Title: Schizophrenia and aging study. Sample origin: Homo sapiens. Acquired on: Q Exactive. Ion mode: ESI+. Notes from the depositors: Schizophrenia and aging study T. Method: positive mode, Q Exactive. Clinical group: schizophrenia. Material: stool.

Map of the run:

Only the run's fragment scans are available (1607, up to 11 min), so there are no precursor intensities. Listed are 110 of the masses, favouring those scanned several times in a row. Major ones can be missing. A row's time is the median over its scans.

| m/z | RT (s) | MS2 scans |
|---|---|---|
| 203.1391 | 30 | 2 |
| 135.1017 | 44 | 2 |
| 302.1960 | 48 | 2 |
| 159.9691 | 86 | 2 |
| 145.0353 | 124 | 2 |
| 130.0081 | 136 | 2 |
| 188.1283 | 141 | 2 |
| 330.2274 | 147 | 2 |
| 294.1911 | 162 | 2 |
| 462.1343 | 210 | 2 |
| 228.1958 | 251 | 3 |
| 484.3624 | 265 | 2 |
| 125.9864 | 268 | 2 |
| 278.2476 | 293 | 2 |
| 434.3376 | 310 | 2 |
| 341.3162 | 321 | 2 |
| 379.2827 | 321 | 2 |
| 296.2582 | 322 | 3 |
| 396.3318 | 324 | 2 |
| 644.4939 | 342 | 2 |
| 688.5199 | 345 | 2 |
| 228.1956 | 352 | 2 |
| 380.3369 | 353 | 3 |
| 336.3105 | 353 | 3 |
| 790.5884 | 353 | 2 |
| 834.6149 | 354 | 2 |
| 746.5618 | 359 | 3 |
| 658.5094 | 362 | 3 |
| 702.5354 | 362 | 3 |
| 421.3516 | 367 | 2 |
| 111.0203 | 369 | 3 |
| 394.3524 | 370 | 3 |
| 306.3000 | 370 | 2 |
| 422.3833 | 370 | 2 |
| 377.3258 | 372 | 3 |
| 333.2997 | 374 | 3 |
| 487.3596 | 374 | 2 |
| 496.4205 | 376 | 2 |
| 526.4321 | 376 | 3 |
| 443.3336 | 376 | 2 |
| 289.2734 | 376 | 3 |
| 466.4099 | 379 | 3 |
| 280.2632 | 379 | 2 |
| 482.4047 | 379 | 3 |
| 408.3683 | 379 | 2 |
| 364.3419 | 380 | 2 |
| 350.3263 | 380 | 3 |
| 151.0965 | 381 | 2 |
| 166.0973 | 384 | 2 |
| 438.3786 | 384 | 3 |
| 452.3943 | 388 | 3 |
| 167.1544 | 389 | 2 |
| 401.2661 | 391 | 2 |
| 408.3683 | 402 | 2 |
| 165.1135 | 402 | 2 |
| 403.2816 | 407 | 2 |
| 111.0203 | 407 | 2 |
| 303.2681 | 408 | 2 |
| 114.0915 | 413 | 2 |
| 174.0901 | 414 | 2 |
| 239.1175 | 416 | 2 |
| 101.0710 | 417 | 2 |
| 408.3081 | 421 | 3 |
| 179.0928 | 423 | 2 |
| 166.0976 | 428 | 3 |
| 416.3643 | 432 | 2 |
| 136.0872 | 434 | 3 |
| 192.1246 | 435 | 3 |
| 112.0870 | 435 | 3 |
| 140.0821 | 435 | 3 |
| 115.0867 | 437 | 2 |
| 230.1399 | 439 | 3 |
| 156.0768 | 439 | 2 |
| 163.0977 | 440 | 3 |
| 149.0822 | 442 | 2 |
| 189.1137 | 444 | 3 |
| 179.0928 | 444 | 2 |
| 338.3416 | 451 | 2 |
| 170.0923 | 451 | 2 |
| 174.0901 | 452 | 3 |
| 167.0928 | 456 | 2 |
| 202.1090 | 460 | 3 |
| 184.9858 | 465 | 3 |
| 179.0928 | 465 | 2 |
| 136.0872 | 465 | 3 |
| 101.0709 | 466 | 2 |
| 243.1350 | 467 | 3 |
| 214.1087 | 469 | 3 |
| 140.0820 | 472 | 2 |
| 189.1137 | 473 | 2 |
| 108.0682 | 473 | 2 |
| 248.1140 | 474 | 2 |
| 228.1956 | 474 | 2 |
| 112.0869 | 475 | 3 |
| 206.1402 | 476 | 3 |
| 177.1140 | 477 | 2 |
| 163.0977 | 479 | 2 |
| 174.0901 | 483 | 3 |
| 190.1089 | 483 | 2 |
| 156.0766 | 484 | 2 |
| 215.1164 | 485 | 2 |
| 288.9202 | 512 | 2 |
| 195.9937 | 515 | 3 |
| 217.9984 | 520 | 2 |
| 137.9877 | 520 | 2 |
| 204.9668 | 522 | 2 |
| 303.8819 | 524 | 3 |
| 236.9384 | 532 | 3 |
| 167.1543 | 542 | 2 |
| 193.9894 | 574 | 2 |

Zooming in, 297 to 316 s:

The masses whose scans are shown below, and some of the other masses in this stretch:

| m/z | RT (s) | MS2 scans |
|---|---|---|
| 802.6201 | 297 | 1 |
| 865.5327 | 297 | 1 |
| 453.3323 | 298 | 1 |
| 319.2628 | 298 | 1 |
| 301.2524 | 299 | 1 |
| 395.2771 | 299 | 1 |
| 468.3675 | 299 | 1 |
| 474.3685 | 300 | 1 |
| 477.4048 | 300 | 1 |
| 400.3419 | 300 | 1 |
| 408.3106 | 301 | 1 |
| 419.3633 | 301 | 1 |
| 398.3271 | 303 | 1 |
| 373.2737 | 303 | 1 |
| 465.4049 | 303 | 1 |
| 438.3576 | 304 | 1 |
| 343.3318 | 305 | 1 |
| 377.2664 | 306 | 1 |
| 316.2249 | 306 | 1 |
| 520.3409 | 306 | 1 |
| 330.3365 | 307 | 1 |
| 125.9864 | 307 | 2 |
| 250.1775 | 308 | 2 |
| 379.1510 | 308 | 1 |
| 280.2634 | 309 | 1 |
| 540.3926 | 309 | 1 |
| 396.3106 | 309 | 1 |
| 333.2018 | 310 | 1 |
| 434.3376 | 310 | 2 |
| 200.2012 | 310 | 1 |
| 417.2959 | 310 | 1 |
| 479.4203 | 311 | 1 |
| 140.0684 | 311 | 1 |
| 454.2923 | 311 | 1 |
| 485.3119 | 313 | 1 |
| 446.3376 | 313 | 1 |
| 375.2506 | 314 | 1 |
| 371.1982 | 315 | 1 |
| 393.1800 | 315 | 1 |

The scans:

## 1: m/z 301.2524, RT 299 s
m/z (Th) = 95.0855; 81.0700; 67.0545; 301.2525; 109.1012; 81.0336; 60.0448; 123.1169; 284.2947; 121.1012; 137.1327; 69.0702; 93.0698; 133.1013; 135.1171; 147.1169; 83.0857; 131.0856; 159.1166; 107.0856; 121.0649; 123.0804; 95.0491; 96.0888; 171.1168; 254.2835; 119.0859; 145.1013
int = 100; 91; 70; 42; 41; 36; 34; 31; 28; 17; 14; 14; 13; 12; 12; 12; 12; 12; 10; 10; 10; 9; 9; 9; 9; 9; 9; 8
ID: The ion is C21H33O+.
Fragment ions: 301.2525 C21H33O+ (precursor); 171.1168 C13H15+; 159.1166 C12H15+; 147.1169 C11H15+; 145.1013 C11H13+; 137.1327 C10H17+; 135.1171 C10H15+; 133.1013 C10H13+; 131.0856 C10H11+; 123.1169 C9H15+; 123.0804 C8H11O+; 121.1012 C9H13+; 121.0649 C8H9O+; 119.0859 C9H11+; 109.1012 C8H13+; 107.0856 C8H11+; 95.0855 C7H11+; 95.0491 C6H7O+; 93.0698 C7H9+; 83.0857 C6H11+; 81.0700 C6H9+; 81.0336 C5H5O+; 69.0702 C5H9+; 67.0545 C5H7+

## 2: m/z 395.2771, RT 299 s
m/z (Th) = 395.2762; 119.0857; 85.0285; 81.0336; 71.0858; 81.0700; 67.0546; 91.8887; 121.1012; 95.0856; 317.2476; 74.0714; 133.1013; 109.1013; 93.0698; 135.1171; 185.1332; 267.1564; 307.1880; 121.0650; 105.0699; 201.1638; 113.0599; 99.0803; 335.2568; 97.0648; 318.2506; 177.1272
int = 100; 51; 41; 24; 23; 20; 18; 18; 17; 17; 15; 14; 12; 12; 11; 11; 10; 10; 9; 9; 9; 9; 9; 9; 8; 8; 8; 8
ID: Neutral losses: C2H4O2 to 335.2568. Fragments with one fitting formula: 135.1171 C10H15+, 133.1013 C10H13+, 121.1012 C9H13+, 121.0650 C8H9O+, 119.0857 C9H11+, 113.0599 C6H9O2+, 109.1013 C8H13+, 105.0699 C8H9+, 99.0803 C6H11O+, 97.0648 C6H9O+, 95.0856 C7H11+, 93.0698 C7H9+, 85.0285 C4H5O2+, 81.0700 C6H9+, 81.0336 C5H5O+, 74.0714 C2H8N3+, 71.0858 C5H11+, 67.0546 C5H7+.

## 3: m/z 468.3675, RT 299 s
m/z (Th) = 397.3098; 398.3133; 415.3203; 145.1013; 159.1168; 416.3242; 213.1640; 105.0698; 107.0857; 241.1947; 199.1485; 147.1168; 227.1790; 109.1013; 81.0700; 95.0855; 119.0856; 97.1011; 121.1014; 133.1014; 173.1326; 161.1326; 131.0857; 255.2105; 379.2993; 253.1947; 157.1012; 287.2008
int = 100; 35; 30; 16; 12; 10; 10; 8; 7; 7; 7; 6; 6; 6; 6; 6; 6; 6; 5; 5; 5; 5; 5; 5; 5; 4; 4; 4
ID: [M+NH4]+ of trihydroxycholestanoic acid (C27H46O5); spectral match. CC(CCCC(C)C1CCC2C3C(O)CC4CC(O)CCC4(C)C3CC(O)C12C)C(=O)O.
Fragment ions: 415.3203 C27H43O3+ (loss of 2 H2O + NH3); 397.3098 C27H41O2+; 379.2993 C27H39O+; 255.2105 C19H27+; 253.1947 C19H25+; 241.1947 C18H25+; 227.1790 C17H23+; 213.1640 C16H21+; 199.1485 C15H19+; 173.1326 C13H17+; 161.1326 C12H17+; 159.1168 C12H15+; 157.1012 C12H13+; 147.1168 C11H15+; 145.1013 C11H13+; 133.1014 C10H13+; 131.0857 C10H11+; 121.1014 C9H13+; 119.0856 C9H11+; 109.1013 C8H13+; 107.0857 C8H11+; 105.0698 C8H9+; 97.1011 C7H13+; 95.0855 C7H11+; 81.0700 C6H9+

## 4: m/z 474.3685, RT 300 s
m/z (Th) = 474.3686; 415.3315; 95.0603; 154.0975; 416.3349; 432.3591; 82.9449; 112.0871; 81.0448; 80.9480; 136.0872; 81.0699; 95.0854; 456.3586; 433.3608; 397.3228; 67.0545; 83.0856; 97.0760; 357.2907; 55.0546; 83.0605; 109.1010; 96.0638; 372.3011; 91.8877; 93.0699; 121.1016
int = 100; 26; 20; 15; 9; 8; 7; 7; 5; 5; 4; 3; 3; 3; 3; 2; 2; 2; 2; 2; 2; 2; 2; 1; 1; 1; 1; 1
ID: Ion formula probably C28H48N3O3+.
Fragment ions: 474.3686 C28H48N3O3+ (precursor); 456.3586 C28H46N3O2+ (loss of H2O); 432.3591 C26H46N3O2+ (loss of C2H2O); 415.3315 C26H43N2O2+ (loss of C2H5NO); 397.3228 C26H41N2O+ (loss of C2H7NO2); 372.3011 C23H38N3O+; 357.2907 C23H37N2O+; 154.0975 C7H12N3O+; 136.0872 C7H10N3+; 121.1016 C9H13+; 112.0871 C5H10N3+; 109.1010 C8H13+; 97.0760 C5H9N2+; 95.0854 C7H11+; 95.0603 C5H7N2+; 93.0699 C7H9+; 83.0856 C6H11+; 83.0605 C4H7N2+; 81.0699 C6H9+; 81.0448 C4H5N2+; 67.0545 C5H7+; 55.0546 C4H7+

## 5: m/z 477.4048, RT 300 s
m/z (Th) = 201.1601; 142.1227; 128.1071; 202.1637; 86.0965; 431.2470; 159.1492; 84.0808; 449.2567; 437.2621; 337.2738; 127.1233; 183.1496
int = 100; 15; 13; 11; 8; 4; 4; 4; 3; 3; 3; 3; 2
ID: Likely formula C29H52N2O3 ([M+H]+, ion C29H53N2O3+).
Fragment ions: 201.1601 C10H21N2O2+; 142.1227 C8H16NO+; 128.1071 C7H14NO+; 86.0965 C5H12N+

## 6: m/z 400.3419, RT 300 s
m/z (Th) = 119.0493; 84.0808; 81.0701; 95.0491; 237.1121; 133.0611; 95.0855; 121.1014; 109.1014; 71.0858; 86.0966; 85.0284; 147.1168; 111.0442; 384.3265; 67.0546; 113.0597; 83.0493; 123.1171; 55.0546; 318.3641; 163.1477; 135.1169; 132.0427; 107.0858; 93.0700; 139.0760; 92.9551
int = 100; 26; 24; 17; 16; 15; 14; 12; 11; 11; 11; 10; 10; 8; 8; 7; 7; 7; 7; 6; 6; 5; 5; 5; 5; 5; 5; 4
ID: Ion formula probably C23H46NO4+.
Fragment ions: 163.1477 C12H19+; 147.1168 C11H15+; 139.0760 C8H11O2+; 135.1169 C10H15+; 123.1171 C9H15+; 121.1014 C9H13+; 119.0493 C8H7O+; 113.0597 C6H9O2+; 111.0442 C6H7O2+; 109.1014 C8H13+; 107.0858 C8H11+; 95.0855 C7H11+; 95.0491 C6H7O+; 93.0700 C7H9+; 86.0966 C5H12N+; 85.0284 C4H5O2+; 84.0808 C5H10N+; 83.0493 C5H7O+; 81.0701 C6H9+; 71.0858 C5H11+; 67.0546 C5H7+; 55.0546 C4H7+

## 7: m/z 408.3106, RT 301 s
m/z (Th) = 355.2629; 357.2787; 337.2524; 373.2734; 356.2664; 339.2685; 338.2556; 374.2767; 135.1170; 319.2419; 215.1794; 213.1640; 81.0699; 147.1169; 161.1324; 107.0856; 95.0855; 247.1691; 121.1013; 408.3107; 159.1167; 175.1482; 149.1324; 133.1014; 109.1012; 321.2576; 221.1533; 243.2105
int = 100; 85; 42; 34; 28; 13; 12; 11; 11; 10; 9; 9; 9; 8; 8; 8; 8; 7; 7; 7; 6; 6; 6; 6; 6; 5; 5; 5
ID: [M+NH4]+ of C24H38O4; a weak lead is 7alpha-hydroxy-3-oxo-5beta-cholan-24-oate, CC(CCC(=O)O)C1CCC2C3C(O)CC4CC(=O)CCC4(C)C3CCC12C or something close to it. Likely class: Steroids and steroid derivatives.
Chance of each structure for C24H38O4 [M+NH4]+: 7alpha-hydroxy-3-oxo-5beta-cholan-24-oate, CC(CCC(=O)O)C1CCC2C3C(O)CC4CC(=O)CCC4(C)C3CCC12C: 0.41; 12alpha-hydroxy-3-oxo-5beta-cholan-24-oate, CC(CCC(=O)O)C1CCC2C3CCC4CC(=O)CCC4(C)C3CC(O)C12C: 0.24; 3beta-Hydroxy-11-oxo-5beta-cholan-24-oic Acid, CC(CCC(=O)O)C1CCC2C3CCC4CC(O)CCC4(C)C3C(=O)CC12C: 0.06; CC(CCC(=O)O)C1CCC2C3CC(=O)C4CC(O)CCC4(C)C3CCC12C: 0.05; not listed: 0.24
Fragment ions: 408.3107 C24H42NO4+ (precursor); 373.2734 C24H37O3+ (loss of H2O + NH3); 355.2629 C24H35O2+ (loss of 2 H2O + NH3); 337.2524 C24H33O+; 319.2419 C24H31+; 247.1691 C16H23O2+; 243.2105 C18H27+; 221.1533 C14H21O2+; 215.1794 C16H23+; 213.1640 C16H21+; 175.1482 C13H19+; 161.1324 C12H17+; 159.1167 C12H15+; 149.1324 C11H17+; 147.1169 C11H15+; 135.1170 C10H15+; 133.1014 C10H13+; 121.1013 C9H13+; 109.1012 C8H13+; 107.0856 C8H11+; 95.0855 C7H11+; 81.0699 C6H9+

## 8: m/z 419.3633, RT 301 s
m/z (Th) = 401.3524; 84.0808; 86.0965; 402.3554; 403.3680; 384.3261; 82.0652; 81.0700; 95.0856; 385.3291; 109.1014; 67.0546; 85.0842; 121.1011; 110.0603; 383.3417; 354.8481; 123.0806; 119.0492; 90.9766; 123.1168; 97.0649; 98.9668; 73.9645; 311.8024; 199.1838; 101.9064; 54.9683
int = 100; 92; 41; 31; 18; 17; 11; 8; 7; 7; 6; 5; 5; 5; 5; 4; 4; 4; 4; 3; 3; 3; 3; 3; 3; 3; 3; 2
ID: The ion is C26H47N2O2+.
Fragment ions: 401.3524 C26H45N2O+ (loss of H2O); 384.3261 C26H42NO+ (loss of H2O + NH3); 383.3417 C26H43N2+ (loss of 2 H2O); 121.1011 C9H13+; 110.0603 C6H8NO+; 109.1014 C8H13+; 95.0856 C7H11+; 86.0965 C5H12N+; 84.0808 C5H10N+; 82.0652 C5H8N+; 81.0700 C6H9+; 67.0546 C5H7+

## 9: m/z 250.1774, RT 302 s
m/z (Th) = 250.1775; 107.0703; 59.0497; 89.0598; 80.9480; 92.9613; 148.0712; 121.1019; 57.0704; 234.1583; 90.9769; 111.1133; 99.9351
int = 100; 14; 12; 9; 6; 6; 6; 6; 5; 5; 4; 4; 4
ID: The ion is C13H25NNaO2+. Another ion of the same compound would help confirm this.
Fragment ions: 250.1775 C13H25NNaO2+ (precursor); 121.1019 C9H13+; 59.0497 C3H7O+; 57.0704 C4H9+

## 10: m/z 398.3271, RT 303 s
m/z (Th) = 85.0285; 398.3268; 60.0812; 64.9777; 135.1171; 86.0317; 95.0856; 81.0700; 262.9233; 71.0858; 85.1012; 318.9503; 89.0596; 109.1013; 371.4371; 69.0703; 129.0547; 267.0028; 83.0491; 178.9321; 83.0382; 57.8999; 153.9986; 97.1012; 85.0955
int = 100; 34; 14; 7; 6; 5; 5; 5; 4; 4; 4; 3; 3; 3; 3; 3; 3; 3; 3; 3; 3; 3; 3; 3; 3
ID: The ion is C23H44NO4+.
Fragment ions: 398.3268 C23H44NO4+ (precursor); 135.1171 C10H15+; 95.0856 C7H11+; 85.0285 C4H5O2+; 81.0700 C6H9+; 60.0812 C3H10N+

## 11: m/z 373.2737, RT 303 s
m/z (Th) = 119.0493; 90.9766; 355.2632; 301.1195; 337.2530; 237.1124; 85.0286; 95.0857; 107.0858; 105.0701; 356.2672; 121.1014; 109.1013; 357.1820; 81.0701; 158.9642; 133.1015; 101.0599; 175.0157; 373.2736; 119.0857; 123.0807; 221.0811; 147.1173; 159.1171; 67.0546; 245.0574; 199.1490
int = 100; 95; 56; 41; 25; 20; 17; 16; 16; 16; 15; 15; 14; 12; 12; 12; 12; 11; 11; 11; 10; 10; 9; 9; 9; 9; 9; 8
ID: Elutes with scan 7, and together they fit one molecule, C24H38O4, as [M+NH4]+ there and [M+H-H2O]+ here. That would make the ion C24H37O3+.
Fragment ions: 373.2736 C24H37O3+ (precursor); 355.2632 C24H35O2+ (loss of H2O); 337.2530 C24H33O+ (loss of 2 H2O); 199.1490 C15H19+; 159.1171 C12H15+; 147.1173 C11H15+; 133.1015 C10H13+; 123.0807 C8H11O+; 121.1014 C9H13+; 119.0857 C9H11+; 119.0493 C8H7O+; 109.1013 C8H13+; 107.0858 C8H11+; 105.0701 C8H9+; 101.0599 C5H9O2+; 95.0857 C7H11+; 85.0286 C4H5O2+; 81.0701 C6H9+; 67.0546 C5H7+

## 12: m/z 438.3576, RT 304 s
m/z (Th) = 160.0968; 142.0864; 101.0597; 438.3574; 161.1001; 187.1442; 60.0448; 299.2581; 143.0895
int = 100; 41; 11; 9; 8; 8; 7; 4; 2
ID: Likely formula C26H47NO4 ([M+H]+, ion C26H48NO4+).
Fragment ions: 438.3574 C26H48NO4+ (precursor); 160.0968 C7H14NO3+; 142.0864 C7H12NO2+; 101.0597 C5H9O2+; 60.0448 C2H6NO+

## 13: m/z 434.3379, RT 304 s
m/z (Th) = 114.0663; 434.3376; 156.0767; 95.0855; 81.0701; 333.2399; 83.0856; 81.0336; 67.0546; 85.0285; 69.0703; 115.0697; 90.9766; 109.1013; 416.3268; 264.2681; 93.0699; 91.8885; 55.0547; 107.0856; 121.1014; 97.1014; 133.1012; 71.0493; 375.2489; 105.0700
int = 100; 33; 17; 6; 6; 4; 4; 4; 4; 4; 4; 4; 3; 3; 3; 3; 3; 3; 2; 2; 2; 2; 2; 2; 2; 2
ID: Formula C25H43N3O3 ([M+H]+), rings plus double bonds: 6. No structure assigned.
Fragment ions: 434.3376 C25H44N3O3+ (precursor); 156.0767 C6H10N3O2+; 114.0663 C4H8N3O+; 95.0855 C7H11+; 83.0856 C6H11+; 81.0701 C6H9+; 81.0336 C5H5O+

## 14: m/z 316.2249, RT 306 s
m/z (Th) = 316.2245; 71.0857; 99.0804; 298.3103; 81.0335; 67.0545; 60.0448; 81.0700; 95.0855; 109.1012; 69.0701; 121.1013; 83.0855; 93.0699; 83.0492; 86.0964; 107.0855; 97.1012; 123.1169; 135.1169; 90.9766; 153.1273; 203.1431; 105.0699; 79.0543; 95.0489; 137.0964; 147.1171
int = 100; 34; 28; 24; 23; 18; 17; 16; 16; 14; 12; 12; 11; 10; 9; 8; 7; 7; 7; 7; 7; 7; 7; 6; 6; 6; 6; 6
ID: The ion is C18H31NNaO2+. Another ion of the same compound would help confirm this.
Fragment ions: 316.2245 C18H31NNaO2+ (precursor); 203.1431 C14H19O+; 153.1273 C10H17O+; 147.1171 C11H15+; 137.0964 C9H13O+; 135.1169 C10H15+; 123.1169 C9H15+; 121.1013 C9H13+; 109.1012 C8H13+; 107.0855 C8H11+; 105.0699 C8H9+; 99.0804 C6H11O+; 97.1012 C7H13+; 95.0855 C7H11+; 95.0489 C6H7O+; 93.0699 C7H9+; 86.0964 C5H12N+; 83.0855 C6H11+; 83.0492 C5H7O+; 81.0700 C6H9+; 81.0335 C5H5O+; 79.0543 C6H7+; 71.0857 C5H11+; 69.0701 C5H9+; 67.0545 C5H7+; 60.0448 C2H6NO+

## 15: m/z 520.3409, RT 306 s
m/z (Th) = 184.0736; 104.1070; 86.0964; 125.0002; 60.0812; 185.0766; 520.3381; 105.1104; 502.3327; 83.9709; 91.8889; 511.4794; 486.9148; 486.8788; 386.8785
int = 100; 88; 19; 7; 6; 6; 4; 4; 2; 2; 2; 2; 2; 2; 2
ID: lysophosphatidylcholine; LPC 18:2; C26H50NO7P; [M+H]+. Double-bond position and branching are not determined.
Fragment ions: 520.3381 C26H51NO7P+ (precursor); 184.0736 C5H15NO4P+; 125.0002 C2H6O4P+; 104.1070 C5H14NO+; 86.0964 C5H12N+; 60.0812 C3H10N+

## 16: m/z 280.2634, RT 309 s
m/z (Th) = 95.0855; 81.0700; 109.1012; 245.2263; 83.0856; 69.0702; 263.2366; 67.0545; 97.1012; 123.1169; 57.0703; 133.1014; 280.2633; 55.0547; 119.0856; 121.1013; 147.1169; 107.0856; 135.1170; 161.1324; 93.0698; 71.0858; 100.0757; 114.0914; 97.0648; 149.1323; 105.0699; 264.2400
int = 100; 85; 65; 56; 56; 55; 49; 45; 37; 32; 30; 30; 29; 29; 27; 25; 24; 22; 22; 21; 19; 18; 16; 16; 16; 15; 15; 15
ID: The ion is C18H34NO+.
Fragment ions: 280.2633 C18H34NO+ (precursor); 263.2366 C18H31O+ (loss of NH3); 245.2263 C18H29+ (loss of H2O + NH3); 149.1323 C11H17+; 147.1169 C11H15+; 135.1170 C10H15+; 133.1014 C10H13+; 123.1169 C9H15+; 121.1013 C9H13+; 119.0856 C9H11+; 114.0914 C6H12NO+; 109.1012 C8H13+; 107.0856 C8H11+; 105.0699 C8H9+; 100.0757 C5H10NO+; 97.1012 C7H13+; 97.0648 C6H9O+; 95.0855 C7H11+; 93.0698 C7H9+; 83.0856 C6H11+; 81.0700 C6H9+; 71.0858 C5H11+; 69.0702 C5H9+; 67.0545 C5H7+; 57.0703 C4H9+; 55.0547 C4H7+

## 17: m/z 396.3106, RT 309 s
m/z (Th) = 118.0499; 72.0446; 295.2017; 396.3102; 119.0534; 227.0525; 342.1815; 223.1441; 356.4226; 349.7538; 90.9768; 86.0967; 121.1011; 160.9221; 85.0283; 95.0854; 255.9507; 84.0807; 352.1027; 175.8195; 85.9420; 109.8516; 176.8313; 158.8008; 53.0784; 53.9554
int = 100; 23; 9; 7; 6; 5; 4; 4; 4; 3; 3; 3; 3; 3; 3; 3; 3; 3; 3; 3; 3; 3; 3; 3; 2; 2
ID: Ion formula probably C23H42NO4+. Another ion of the same compound would help confirm this.
Fragment ions: 396.3102 C23H42NO4+ (precursor); 118.0499 C4H8NO3+; 72.0446 C3H6NO+

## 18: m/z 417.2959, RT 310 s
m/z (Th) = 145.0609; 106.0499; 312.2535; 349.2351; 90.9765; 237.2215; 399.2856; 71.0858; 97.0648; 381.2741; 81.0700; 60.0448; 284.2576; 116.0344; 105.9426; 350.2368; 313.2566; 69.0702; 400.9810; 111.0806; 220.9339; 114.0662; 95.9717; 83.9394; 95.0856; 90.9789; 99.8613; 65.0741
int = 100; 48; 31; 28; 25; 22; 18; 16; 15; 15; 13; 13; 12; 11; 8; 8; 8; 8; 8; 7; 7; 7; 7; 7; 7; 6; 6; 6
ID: Likely formula C21H40N2O6 ([M+H]+, ion C21H41N2O6+).
Chance of each structure for C21H40N2O6 [M+H]+: CCCCCCCCCCCCCC(O)CC(=O)NCC(=O)NC(CO)C(=O)O (in silico): 0.13; CC(C)CCCCCCCCCCC(O)CC(=O)NCC(=O)NC(CO)C(=O)O (in silico): 0.05; not listed: 0.82
Fragment ions: 399.2856 C21H39N2O5+ (loss of H2O); 381.2741 C21H37N2O4+ (loss of 2 H2O); 312.2535 C18H34NO3+; 284.2576 C17H34NO2+; 237.2215 C16H29O+; 145.0609 C5H9N2O3+; 116.0344 C4H6NO3+; 111.0806 C7H11O+; 106.0499 C3H8NO3+; 97.0648 C6H9O+; 95.0856 C7H11+; 81.0700 C6H9+; 71.0858 C5H11+; 69.0702 C5H9+; 60.0448 C2H6NO+

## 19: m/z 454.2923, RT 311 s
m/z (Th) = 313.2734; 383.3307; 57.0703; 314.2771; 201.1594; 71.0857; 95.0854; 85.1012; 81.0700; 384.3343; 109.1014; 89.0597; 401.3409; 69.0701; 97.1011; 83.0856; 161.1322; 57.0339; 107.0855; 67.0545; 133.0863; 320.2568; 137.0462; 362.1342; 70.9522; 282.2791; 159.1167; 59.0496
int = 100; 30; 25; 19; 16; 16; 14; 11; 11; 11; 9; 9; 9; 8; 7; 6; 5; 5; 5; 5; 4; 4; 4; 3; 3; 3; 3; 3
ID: LPE 16:0, C21H44NO7P, [M+H]+; lysophosphatidylethanolamine by its class-specific fragments. Branching and the place of the chain on the backbone are not determined.
Fragment ions: 313.2734 C19H37O3+; 161.1322 C12H17+; 133.0863 C6H13O3+; 109.1014 C8H13+; 107.0855 C8H11+; 97.1011 C7H13+; 95.0854 C7H11+; 89.0597 C4H9O2+; 85.1012 C6H13+; 83.0856 C6H11+; 81.0700 C6H9+; 71.0857 C5H11+; 69.0701 C5H9+; 67.0545 C5H7+; 57.0703 C4H9+; 57.0339 C3H5O+

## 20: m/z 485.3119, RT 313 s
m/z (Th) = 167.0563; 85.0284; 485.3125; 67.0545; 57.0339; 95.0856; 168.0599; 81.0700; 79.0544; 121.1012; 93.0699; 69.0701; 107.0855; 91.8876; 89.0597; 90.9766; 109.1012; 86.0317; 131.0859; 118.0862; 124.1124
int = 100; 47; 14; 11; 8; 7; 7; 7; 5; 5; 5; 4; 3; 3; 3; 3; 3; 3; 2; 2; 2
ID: Reads as siloxane background ion.

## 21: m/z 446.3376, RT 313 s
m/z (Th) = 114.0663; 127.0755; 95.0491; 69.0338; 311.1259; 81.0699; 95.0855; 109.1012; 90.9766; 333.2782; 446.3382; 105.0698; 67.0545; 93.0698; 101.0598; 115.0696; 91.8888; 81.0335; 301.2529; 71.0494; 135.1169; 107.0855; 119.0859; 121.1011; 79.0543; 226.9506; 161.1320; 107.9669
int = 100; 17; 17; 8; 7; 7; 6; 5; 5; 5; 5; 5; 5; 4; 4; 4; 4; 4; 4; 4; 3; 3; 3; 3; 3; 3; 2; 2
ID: Tentative formulas, best first: C26H44N3O3+, score 0.71. If right, neutral C26H43N3O3, [M+H]+. If C26H44N3O3+: peaks explained: 333.2782 C22H37O2+, 127.0755 C7H11O2+, 114.0663 C4H8N3O+, 109.1012 C8H13+, 105.0698 C8H9+, 101.0598 C5H9O2+, 95.0855 C7H11+, 95.0491 C6H7O+, 93.0698 C7H9+, 81.0699 C6H9+, 69.0338 C4H5O+, 67.0545 C5H7+.

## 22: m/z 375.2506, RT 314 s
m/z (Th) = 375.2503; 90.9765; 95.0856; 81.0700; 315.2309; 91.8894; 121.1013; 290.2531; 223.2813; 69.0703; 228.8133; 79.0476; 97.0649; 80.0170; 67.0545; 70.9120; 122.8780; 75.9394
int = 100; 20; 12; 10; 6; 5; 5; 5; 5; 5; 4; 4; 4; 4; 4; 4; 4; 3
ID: Ion formula probably C21H36NaO4+.

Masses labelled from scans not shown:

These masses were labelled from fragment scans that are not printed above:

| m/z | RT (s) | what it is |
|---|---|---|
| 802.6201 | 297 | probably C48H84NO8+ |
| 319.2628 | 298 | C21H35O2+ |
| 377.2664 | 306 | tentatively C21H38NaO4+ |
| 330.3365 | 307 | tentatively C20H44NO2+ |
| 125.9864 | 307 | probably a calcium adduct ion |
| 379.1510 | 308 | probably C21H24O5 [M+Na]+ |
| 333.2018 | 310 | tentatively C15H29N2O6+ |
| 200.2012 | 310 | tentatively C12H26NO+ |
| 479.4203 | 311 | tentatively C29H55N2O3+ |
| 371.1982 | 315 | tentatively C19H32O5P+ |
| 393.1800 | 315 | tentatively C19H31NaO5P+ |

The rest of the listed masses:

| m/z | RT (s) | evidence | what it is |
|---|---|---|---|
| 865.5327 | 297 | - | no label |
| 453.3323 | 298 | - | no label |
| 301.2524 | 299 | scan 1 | C21H33O+ |
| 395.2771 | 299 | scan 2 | no label |
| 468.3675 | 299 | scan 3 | putatively trihydroxycholestanoic acid, C27H46O5 [M+NH4]+ |
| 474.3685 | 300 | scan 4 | tentatively C28H48N3O3+ |
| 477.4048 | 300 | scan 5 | probably C29H52N2O3 [M+H]+ |
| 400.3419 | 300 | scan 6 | tentatively C23H46NO4+ |
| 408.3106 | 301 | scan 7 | tentatively 7alpha-hydroxy-3-oxo-5beta-cholan-24-oate or an isomer, C24H38O4 [M+NH4]+ |
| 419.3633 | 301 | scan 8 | C26H47N2O2+ |
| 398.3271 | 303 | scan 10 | C23H44NO4+ |
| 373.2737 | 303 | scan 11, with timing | probably [M+H-H2O]+ of the molecule that gives 408.3106 (tentatively 7alpha-hydroxy-3-oxo-5beta-cholan-24-oate or an isomer) |
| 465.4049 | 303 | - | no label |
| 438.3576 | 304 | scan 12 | probably C26H47NO4 [M+H]+ |
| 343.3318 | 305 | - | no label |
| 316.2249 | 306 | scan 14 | probably C18H31NNaO2+ |
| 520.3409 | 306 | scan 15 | LPC 18:2, C26H50NO7P [M+H]+ |
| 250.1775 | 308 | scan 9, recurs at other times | probably C13H25NNaO2+ (perhaps background, or a peak's tail) |
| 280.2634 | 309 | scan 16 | C18H34NO+ |
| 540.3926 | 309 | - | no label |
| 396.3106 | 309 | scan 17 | tentatively C23H42NO4+ |
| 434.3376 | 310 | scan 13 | probably C25H43N3O3 [M+H]+ |
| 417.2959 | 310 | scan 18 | probably C21H40N2O6 [M+H]+ |
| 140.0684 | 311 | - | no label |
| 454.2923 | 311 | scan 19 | LPE 16:0, C21H44NO7P [M+H]+ |
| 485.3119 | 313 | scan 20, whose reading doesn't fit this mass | no label |
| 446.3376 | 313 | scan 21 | no label |
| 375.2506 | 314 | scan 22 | tentatively C21H36NaO4+ |

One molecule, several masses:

- At 301 s, 2 masses probably come from one molecule, tentatively 7alpha-hydroxy-3-oxo-5beta-cholan-24-oate or an isomer (C24H38O4): 408.3106 [M+NH4]+ and 373.2737 [M+H-H2O]+.